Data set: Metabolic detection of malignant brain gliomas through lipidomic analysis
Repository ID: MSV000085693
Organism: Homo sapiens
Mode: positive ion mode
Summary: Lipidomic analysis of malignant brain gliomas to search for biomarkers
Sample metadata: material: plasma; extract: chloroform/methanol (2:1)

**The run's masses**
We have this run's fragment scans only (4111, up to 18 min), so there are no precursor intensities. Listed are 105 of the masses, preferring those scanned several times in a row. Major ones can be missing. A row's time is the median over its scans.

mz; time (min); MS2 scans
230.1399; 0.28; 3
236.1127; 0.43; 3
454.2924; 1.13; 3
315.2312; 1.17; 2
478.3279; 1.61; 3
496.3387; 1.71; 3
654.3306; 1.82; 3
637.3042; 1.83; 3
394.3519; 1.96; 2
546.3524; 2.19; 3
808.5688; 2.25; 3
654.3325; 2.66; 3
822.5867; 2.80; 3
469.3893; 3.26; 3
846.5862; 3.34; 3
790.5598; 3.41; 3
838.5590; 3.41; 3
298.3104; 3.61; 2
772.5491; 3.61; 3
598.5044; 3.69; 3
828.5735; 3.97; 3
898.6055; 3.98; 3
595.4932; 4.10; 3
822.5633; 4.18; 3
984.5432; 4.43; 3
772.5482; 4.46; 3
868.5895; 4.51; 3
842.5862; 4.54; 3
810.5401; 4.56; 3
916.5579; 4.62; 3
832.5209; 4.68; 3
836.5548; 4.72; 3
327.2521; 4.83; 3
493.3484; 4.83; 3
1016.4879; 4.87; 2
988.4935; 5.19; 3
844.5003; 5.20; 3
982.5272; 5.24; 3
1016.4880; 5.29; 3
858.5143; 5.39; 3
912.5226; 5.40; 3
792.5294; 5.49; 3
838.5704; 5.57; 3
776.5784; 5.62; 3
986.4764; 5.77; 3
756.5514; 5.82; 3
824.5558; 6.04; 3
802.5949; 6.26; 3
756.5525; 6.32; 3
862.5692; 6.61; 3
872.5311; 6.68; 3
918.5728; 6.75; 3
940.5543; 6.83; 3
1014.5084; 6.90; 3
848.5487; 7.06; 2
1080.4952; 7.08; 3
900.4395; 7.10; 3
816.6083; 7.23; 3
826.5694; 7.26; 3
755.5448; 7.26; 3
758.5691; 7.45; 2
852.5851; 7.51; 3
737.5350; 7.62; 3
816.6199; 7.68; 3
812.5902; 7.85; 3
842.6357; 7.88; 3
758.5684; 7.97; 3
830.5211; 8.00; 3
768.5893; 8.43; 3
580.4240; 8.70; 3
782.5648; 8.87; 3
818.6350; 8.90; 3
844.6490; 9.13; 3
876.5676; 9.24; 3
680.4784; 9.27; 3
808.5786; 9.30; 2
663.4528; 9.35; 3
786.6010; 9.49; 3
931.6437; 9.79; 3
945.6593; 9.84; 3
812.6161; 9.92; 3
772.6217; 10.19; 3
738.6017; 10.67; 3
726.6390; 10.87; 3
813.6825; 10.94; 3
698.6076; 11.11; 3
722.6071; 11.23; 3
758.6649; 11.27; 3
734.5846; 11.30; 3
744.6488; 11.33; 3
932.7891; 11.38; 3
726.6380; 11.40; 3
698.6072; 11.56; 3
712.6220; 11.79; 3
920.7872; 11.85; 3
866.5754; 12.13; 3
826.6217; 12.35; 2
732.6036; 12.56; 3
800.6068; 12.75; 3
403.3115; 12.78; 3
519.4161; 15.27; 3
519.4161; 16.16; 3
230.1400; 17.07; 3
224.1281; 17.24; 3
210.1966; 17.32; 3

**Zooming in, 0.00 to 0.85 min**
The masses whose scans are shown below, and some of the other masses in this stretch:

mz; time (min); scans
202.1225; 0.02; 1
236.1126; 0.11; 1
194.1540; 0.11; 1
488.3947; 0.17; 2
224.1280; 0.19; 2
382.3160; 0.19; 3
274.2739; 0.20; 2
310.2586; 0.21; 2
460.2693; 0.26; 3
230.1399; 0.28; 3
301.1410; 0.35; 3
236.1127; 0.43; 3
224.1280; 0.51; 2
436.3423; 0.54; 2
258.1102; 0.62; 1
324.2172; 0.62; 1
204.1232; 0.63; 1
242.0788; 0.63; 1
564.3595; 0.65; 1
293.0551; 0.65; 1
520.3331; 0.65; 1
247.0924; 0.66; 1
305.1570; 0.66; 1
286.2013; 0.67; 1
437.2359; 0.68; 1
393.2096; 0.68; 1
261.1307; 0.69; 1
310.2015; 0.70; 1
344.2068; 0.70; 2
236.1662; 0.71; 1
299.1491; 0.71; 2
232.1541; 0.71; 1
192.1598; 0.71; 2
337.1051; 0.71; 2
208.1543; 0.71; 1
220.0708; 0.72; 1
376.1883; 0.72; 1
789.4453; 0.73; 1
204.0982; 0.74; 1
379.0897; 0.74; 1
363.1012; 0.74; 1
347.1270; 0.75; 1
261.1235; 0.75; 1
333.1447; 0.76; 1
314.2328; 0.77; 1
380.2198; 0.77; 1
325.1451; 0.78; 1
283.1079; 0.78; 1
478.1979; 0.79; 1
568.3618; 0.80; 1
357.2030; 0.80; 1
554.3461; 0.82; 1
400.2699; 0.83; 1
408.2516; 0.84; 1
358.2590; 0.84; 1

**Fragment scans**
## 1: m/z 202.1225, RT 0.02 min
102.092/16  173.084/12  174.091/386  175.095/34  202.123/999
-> [M+H]+ of C13H15NO; best candidate, uncertain: 6-ethoxy-2,4-dimethylquinoline, CCOc1ccc2nc(C)cc(C)c2c1. Estimated probability 0.66.
Chance of each structure for C13H15NO [M+H]+:
  6-ethoxy-2,4-dimethylquinoline, CCOc1ccc2nc(C)cc(C)c2c1 0.66
  something else 0.34
Peaks:
  202.123: precursor
  174.091: C11H12NO+
  102.092: C5H12NO+

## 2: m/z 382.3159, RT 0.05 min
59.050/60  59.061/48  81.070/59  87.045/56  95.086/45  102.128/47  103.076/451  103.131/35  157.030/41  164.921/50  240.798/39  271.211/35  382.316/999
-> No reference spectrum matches. Formula candidates: C20H40N5O2+ 0.23. Low-mass fragments fit 102.128 C6H16N+, 95.086 C7H11+, 87.045 C4H7O2+, 81.070 C6H9+, 59.061 C2H7N2+, 59.050 C3H7O+.

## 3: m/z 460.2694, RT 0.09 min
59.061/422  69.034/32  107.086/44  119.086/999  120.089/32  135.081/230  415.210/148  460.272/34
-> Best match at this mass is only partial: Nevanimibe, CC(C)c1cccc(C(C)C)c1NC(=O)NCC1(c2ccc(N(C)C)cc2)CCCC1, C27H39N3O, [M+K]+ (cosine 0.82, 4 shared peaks). No confident formula. Low-mass fragments fit 119.086 C9H11+, 59.061 C2H7N2+.

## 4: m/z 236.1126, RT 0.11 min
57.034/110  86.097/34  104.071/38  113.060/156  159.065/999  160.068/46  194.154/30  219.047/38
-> Likely triacetin, CC(=O)OCC(COC(C)=O)OC(C)=O or a close isomer (C9H14O6, [M+NH4]+). Estimated probability 0.84.
Chance of each structure for C9H14O6 [M+NH4]+:
  triacetin, CC(=O)OCC(COC(C)=O)OC(C)=O 0.42
  1,1-diacetyloxypropan-2-yl acetate, CC(=O)OC(C)C(OC(C)=O)OC(C)=O 0.04
  something else 0.54
Peaks:
  159.065: C7H11O4+
  113.060: C6H9O2+
  57.034: C3H5O+

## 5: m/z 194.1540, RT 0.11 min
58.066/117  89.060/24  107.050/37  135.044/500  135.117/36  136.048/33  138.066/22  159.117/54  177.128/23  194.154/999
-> Ion C12H20NO+, likely [M+H]+ of C12H19NO; structure open.

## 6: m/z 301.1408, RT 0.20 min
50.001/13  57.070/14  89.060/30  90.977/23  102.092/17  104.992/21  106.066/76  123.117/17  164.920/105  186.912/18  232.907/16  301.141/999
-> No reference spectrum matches. No confident formula. Low-mass fragments fit 106.066 C7H8N+, 89.060 C4H9O2+, 57.070 C4H9+.

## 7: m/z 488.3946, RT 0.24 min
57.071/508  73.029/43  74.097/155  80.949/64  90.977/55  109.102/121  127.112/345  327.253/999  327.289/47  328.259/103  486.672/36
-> Ion formula probably C27H54NO6+.
Peaks:
  327.289: C20H39O3+
  327.253: C19H35O4+
  127.112: C8H15O+
  109.102: C8H13+
  73.029: C3H5O2+
  57.071: C4H9+

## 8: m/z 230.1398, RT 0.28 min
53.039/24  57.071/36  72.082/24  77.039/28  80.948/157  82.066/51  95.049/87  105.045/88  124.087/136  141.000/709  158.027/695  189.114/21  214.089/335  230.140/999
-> Ion formula probably C12H16N5+. The call may need more than this one scan. Some main peaks are unassigned, so the spectrum may be mixed.

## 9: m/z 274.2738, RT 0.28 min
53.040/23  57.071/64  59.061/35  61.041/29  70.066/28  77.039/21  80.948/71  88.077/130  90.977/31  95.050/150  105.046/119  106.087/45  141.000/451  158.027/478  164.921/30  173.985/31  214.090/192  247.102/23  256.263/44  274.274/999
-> Ion formula C16H36NO2+; adduct and structure open.

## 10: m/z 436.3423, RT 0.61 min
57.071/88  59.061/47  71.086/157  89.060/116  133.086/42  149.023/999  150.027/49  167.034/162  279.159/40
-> Ion C26H46NO4+, likely [M+NH4]+ of C26H42O4; structure open. Estimated probability 0.91. Likely class: Benzene and substituted derivatives.
Chance of each structure for C26H42O4 [M+NH4]+:
  Dinonyl phthalate, CCCCCCCCCOC(=O)c1ccccc1C(=O)OCCCCCCCCC 0.11
  Octyl decyl phthalate, CCCCCCCCCCOC(=O)c1ccccc1C(=O)OCCCCCCCC 0.05
  1-O-heptyl 2-O-undecyl benzene-1,2-dicarboxylate, CCCCCCCCCCCOC(=O)c1ccccc1C(=O)OCCCCCCC 0.04
  bis(2-ethylheptyl) benzene-1,2-dicarboxylate, CCCCCC(CC)COC(=O)c1ccccc1C(=O)OCC(CC)CCCCC 0.03
  something else 0.77
Peaks:
  279.159: C16H23O4+
  167.034: C8H7O4+
  149.023: C8H5O3+
  71.086: C5H11+
  57.071: C4H9+

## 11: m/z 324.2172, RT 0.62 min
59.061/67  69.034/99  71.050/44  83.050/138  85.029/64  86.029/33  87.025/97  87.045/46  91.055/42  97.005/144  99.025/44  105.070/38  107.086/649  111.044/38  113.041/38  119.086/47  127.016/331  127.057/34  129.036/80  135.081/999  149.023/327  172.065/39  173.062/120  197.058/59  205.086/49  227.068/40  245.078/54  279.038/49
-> Ion formula probably C18H30NO4+. Estimated probability 0.52.
Peaks:
  149.023: C8H5O3+
  135.081: C9H11O+
  119.086: C9H11+
  107.086: C8H11+
  91.055: C7H7+
  87.045: C4H7O2+
  85.029: C4H5O2+
  83.050: C5H7O+
  71.050: C4H7O+
  69.034: C4H5O+

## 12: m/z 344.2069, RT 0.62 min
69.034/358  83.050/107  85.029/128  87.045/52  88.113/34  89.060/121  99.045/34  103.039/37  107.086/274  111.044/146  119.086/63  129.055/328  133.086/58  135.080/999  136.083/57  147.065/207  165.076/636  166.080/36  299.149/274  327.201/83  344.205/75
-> Ion formula probably C17H30NO6+. Estimated probability 0.64.
Peaks:
  344.205: precursor
  299.149: C15H23O6+
  165.076: C6H13O5+
  147.065: C6H11O4+
  135.080: C9H11O+
  133.086: C6H13O3+
  129.055: C6H9O3+
  119.086: C9H11+
  111.044: C6H7O2+
  107.086: C8H11+
  89.060: C4H9O2+
  87.045: C4H7O2+
  85.029: C4H5O2+
  83.050: C5H7O+
  69.034: C4H5O+

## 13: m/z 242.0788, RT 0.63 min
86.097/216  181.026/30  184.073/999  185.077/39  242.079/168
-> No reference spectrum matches. Formula candidates: C7H17NO6P+ 0.52; C12H13NNaO3+ 0.09. Top candidate: [M+H]+ of C7H16NO6P. Low-mass fragments fit 86.097 C5H12N+.

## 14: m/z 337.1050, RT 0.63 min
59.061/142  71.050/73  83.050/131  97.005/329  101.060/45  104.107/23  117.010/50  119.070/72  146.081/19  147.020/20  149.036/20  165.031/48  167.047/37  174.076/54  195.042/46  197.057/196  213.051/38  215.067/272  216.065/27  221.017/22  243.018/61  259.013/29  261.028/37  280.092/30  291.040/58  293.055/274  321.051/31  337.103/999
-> Ion C15H22KO6+, likely [M+K]+ of C15H22O6; structure open. This ion alone may not settle the call. Estimated probability 0.77.
Peaks:
  337.103: precursor
  215.067: C8H16KO4+
  213.051: C8H14KO4+
  197.057: C8H14KO3+
  195.042: C8H12KO3+
  167.047: C7H12KO2+
  165.031: C7H10KO2+
  149.036: C7H10KO+
  147.020: C7H8KO+
  119.070: C5H11O3+
  117.010: C6H6K+
  101.060: C5H9O2+
  97.005: C3H6KO+
  83.050: C5H7O+
  71.050: C4H7O+

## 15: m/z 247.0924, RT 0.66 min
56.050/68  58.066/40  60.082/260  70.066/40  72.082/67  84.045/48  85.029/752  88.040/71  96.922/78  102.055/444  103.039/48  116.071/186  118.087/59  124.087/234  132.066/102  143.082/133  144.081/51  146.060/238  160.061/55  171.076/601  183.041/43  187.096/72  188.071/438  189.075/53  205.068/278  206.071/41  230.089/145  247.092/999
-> Ion formula probably C9H15N2O6+. The call may need more than this one scan. Estimated probability 0.53.
Peaks:
  247.092: precursor
  230.089: C9H14N2O5+•
  183.041: C7H7N2O4+
  171.076: C7H11N2O3+
  160.061: C6H10NO4+
  143.082: C6H11N2O2+
  132.066: C5H10NO3+
  118.087: C5H12NO2+
  116.071: C5H10NO2+
  103.039: C4H7O3+
  102.055: C4H8NO2+
  88.040: C3H6NO2+
  85.029: C4H5O2+
  84.045: C4H6NO+
  72.082: C4H10N+
  70.066: C4H8N+
  60.082: C3H10N+
  58.066: C3H8N+
  56.050: C3H6N+

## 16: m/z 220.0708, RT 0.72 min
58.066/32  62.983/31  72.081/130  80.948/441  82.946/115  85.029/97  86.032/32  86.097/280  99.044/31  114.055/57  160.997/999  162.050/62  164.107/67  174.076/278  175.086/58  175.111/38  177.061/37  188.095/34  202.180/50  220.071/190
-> Ion formula C6H16NNaO4P+; adduct and structure open. This ion alone may not settle the call. Estimated probability 0.98.
Peaks:
  220.071: precursor
  160.997: C3H7NaO4P+
  86.097: C5H12N+
  72.081: C4H10N+

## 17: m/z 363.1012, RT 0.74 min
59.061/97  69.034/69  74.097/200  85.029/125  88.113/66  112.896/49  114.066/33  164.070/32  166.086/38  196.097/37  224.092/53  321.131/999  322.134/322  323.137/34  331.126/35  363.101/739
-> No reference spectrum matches. No confident formula. Low-mass fragments fit 88.113 C5H14N+, 85.029 C4H5O2+, 74.097 C4H12N+, 59.061 C2H7N2+.

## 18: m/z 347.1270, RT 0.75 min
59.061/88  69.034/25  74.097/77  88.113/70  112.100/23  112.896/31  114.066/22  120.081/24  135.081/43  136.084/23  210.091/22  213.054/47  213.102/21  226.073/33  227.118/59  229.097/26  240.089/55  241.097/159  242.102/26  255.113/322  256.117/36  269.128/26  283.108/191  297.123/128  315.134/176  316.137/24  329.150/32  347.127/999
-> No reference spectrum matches. No confident formula. Low-mass fragments fit 120.081 C8H10N+, 88.113 C5H14N+, 74.097 C4H12N+, 59.061 C2H7N2+.

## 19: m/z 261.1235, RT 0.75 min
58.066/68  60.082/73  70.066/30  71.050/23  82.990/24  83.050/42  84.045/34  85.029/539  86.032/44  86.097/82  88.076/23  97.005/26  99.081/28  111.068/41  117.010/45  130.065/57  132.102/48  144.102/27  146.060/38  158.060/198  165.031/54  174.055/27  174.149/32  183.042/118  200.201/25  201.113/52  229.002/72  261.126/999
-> Ion formula probably C14H17N2O3+. This scan alone may not settle the call. Estimated probability 0.74.
Peaks:
  261.126: precursor
  174.055: C10H8NO2+
  165.031: C7H5N2O3+
  158.060: C10H8NO+
  146.060: C9H8NO+
  130.065: C9H8N+
  99.081: C6H11O+
  88.076: C4H10NO+
  86.097: C5H12N+
  85.029: C4H5O2+
  84.045: C4H6NO+
  83.050: C5H7O+
  71.050: C4H7O+
  70.066: C4H8N+
  60.082: C3H10N+
  58.066: C3H8N+

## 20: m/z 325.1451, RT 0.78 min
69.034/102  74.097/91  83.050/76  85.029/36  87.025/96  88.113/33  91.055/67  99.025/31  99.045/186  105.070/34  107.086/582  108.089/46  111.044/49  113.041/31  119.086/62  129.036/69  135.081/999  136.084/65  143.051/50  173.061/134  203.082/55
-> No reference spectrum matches. No confident formula. Low-mass fragments fit 119.086 C9H11+, 107.086 C8H11+, 91.055 C7H7+, 74.097 C4H12N+.

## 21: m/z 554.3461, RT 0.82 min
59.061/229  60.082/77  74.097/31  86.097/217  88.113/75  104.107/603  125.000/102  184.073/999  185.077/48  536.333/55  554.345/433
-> A weak lead: PC 18:0;O, C26H52NO9P, [M+H]+. Estimated probability 0.92.
Peaks:
  554.345: precursor
  536.333: C26H51NO8P+
  125.000: C2H6O4P+
  104.107: C5H14NO+
  88.113: C5H14N+
  86.097: C5H12N+
  60.082: C3H10N+

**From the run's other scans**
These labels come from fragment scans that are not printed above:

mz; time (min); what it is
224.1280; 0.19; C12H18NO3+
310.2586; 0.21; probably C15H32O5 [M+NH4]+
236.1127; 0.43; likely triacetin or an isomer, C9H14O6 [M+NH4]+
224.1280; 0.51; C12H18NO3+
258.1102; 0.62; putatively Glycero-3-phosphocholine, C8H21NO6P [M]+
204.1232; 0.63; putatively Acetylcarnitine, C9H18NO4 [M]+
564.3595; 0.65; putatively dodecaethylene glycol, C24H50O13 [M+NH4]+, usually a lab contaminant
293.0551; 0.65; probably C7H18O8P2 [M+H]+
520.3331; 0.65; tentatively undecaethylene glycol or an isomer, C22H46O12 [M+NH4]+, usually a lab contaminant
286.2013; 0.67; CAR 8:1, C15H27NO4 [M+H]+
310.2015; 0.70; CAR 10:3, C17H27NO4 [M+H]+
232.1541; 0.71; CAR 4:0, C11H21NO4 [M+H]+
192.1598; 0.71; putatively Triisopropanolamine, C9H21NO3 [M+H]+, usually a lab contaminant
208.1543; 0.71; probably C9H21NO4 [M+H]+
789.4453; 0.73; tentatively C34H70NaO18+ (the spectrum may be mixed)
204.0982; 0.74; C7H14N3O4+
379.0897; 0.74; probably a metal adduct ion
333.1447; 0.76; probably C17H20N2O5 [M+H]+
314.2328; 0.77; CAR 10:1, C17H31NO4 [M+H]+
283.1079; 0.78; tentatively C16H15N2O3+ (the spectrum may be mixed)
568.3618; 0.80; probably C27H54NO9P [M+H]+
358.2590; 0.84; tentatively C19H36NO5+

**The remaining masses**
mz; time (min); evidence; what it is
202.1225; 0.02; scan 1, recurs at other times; tentatively 6-ethoxy-2,4-dimethylquinoline, C13H15NO [M+H]+ (perhaps background, or a peak's tail)
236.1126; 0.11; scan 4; likely triacetin or an isomer, C9H14O6 [M+NH4]+
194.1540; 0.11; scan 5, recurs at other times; probably C12H19NO [M+H]+ (perhaps background, or a peak's tail)
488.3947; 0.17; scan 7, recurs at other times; tentatively C27H54NO6+ (perhaps background, or a peak's tail)
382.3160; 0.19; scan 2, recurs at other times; not assigned (perhaps background, or a peak's tail)
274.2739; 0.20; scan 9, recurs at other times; probably C16H36NO2+ (perhaps background, or a peak's tail)
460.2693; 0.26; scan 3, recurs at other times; not assigned (perhaps background, or a peak's tail)
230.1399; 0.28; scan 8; tentatively C12H16N5+ (the spectrum may be mixed)
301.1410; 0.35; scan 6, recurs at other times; not assigned (perhaps background, or a peak's tail)
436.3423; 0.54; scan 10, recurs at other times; probably C26H42O4 [M+NH4]+ (perhaps background, or a peak's tail)
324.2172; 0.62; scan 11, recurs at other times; tentatively C18H30NO4+ (perhaps background, or a peak's tail)
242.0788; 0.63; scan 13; not assigned
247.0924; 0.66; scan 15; tentatively C9H15N2O6+
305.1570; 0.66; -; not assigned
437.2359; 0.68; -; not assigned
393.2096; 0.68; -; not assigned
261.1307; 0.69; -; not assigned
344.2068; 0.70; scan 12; tentatively C17H30NO6+
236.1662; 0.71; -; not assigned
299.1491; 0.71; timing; probably [M+H]+ of the molecule that gives 337.1051 (C15H22O6)
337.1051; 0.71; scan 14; probably C15H22O6 [M+K]+
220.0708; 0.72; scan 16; probably C6H16NNaO4P+
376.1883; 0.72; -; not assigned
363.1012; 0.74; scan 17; not assigned
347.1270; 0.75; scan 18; not assigned
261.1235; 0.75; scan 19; tentatively C14H17N2O3+
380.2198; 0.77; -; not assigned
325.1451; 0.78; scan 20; not assigned
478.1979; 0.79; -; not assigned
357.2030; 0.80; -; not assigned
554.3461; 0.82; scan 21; tentatively PC 18:0;O, C26H52NO9P [M+H]+
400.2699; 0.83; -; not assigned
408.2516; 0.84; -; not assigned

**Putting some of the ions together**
- At 0.71 min, 2 masses probably come from one molecule, C15H22O6: 337.1051 [M+K]+ and 299.1491 [M+H]+.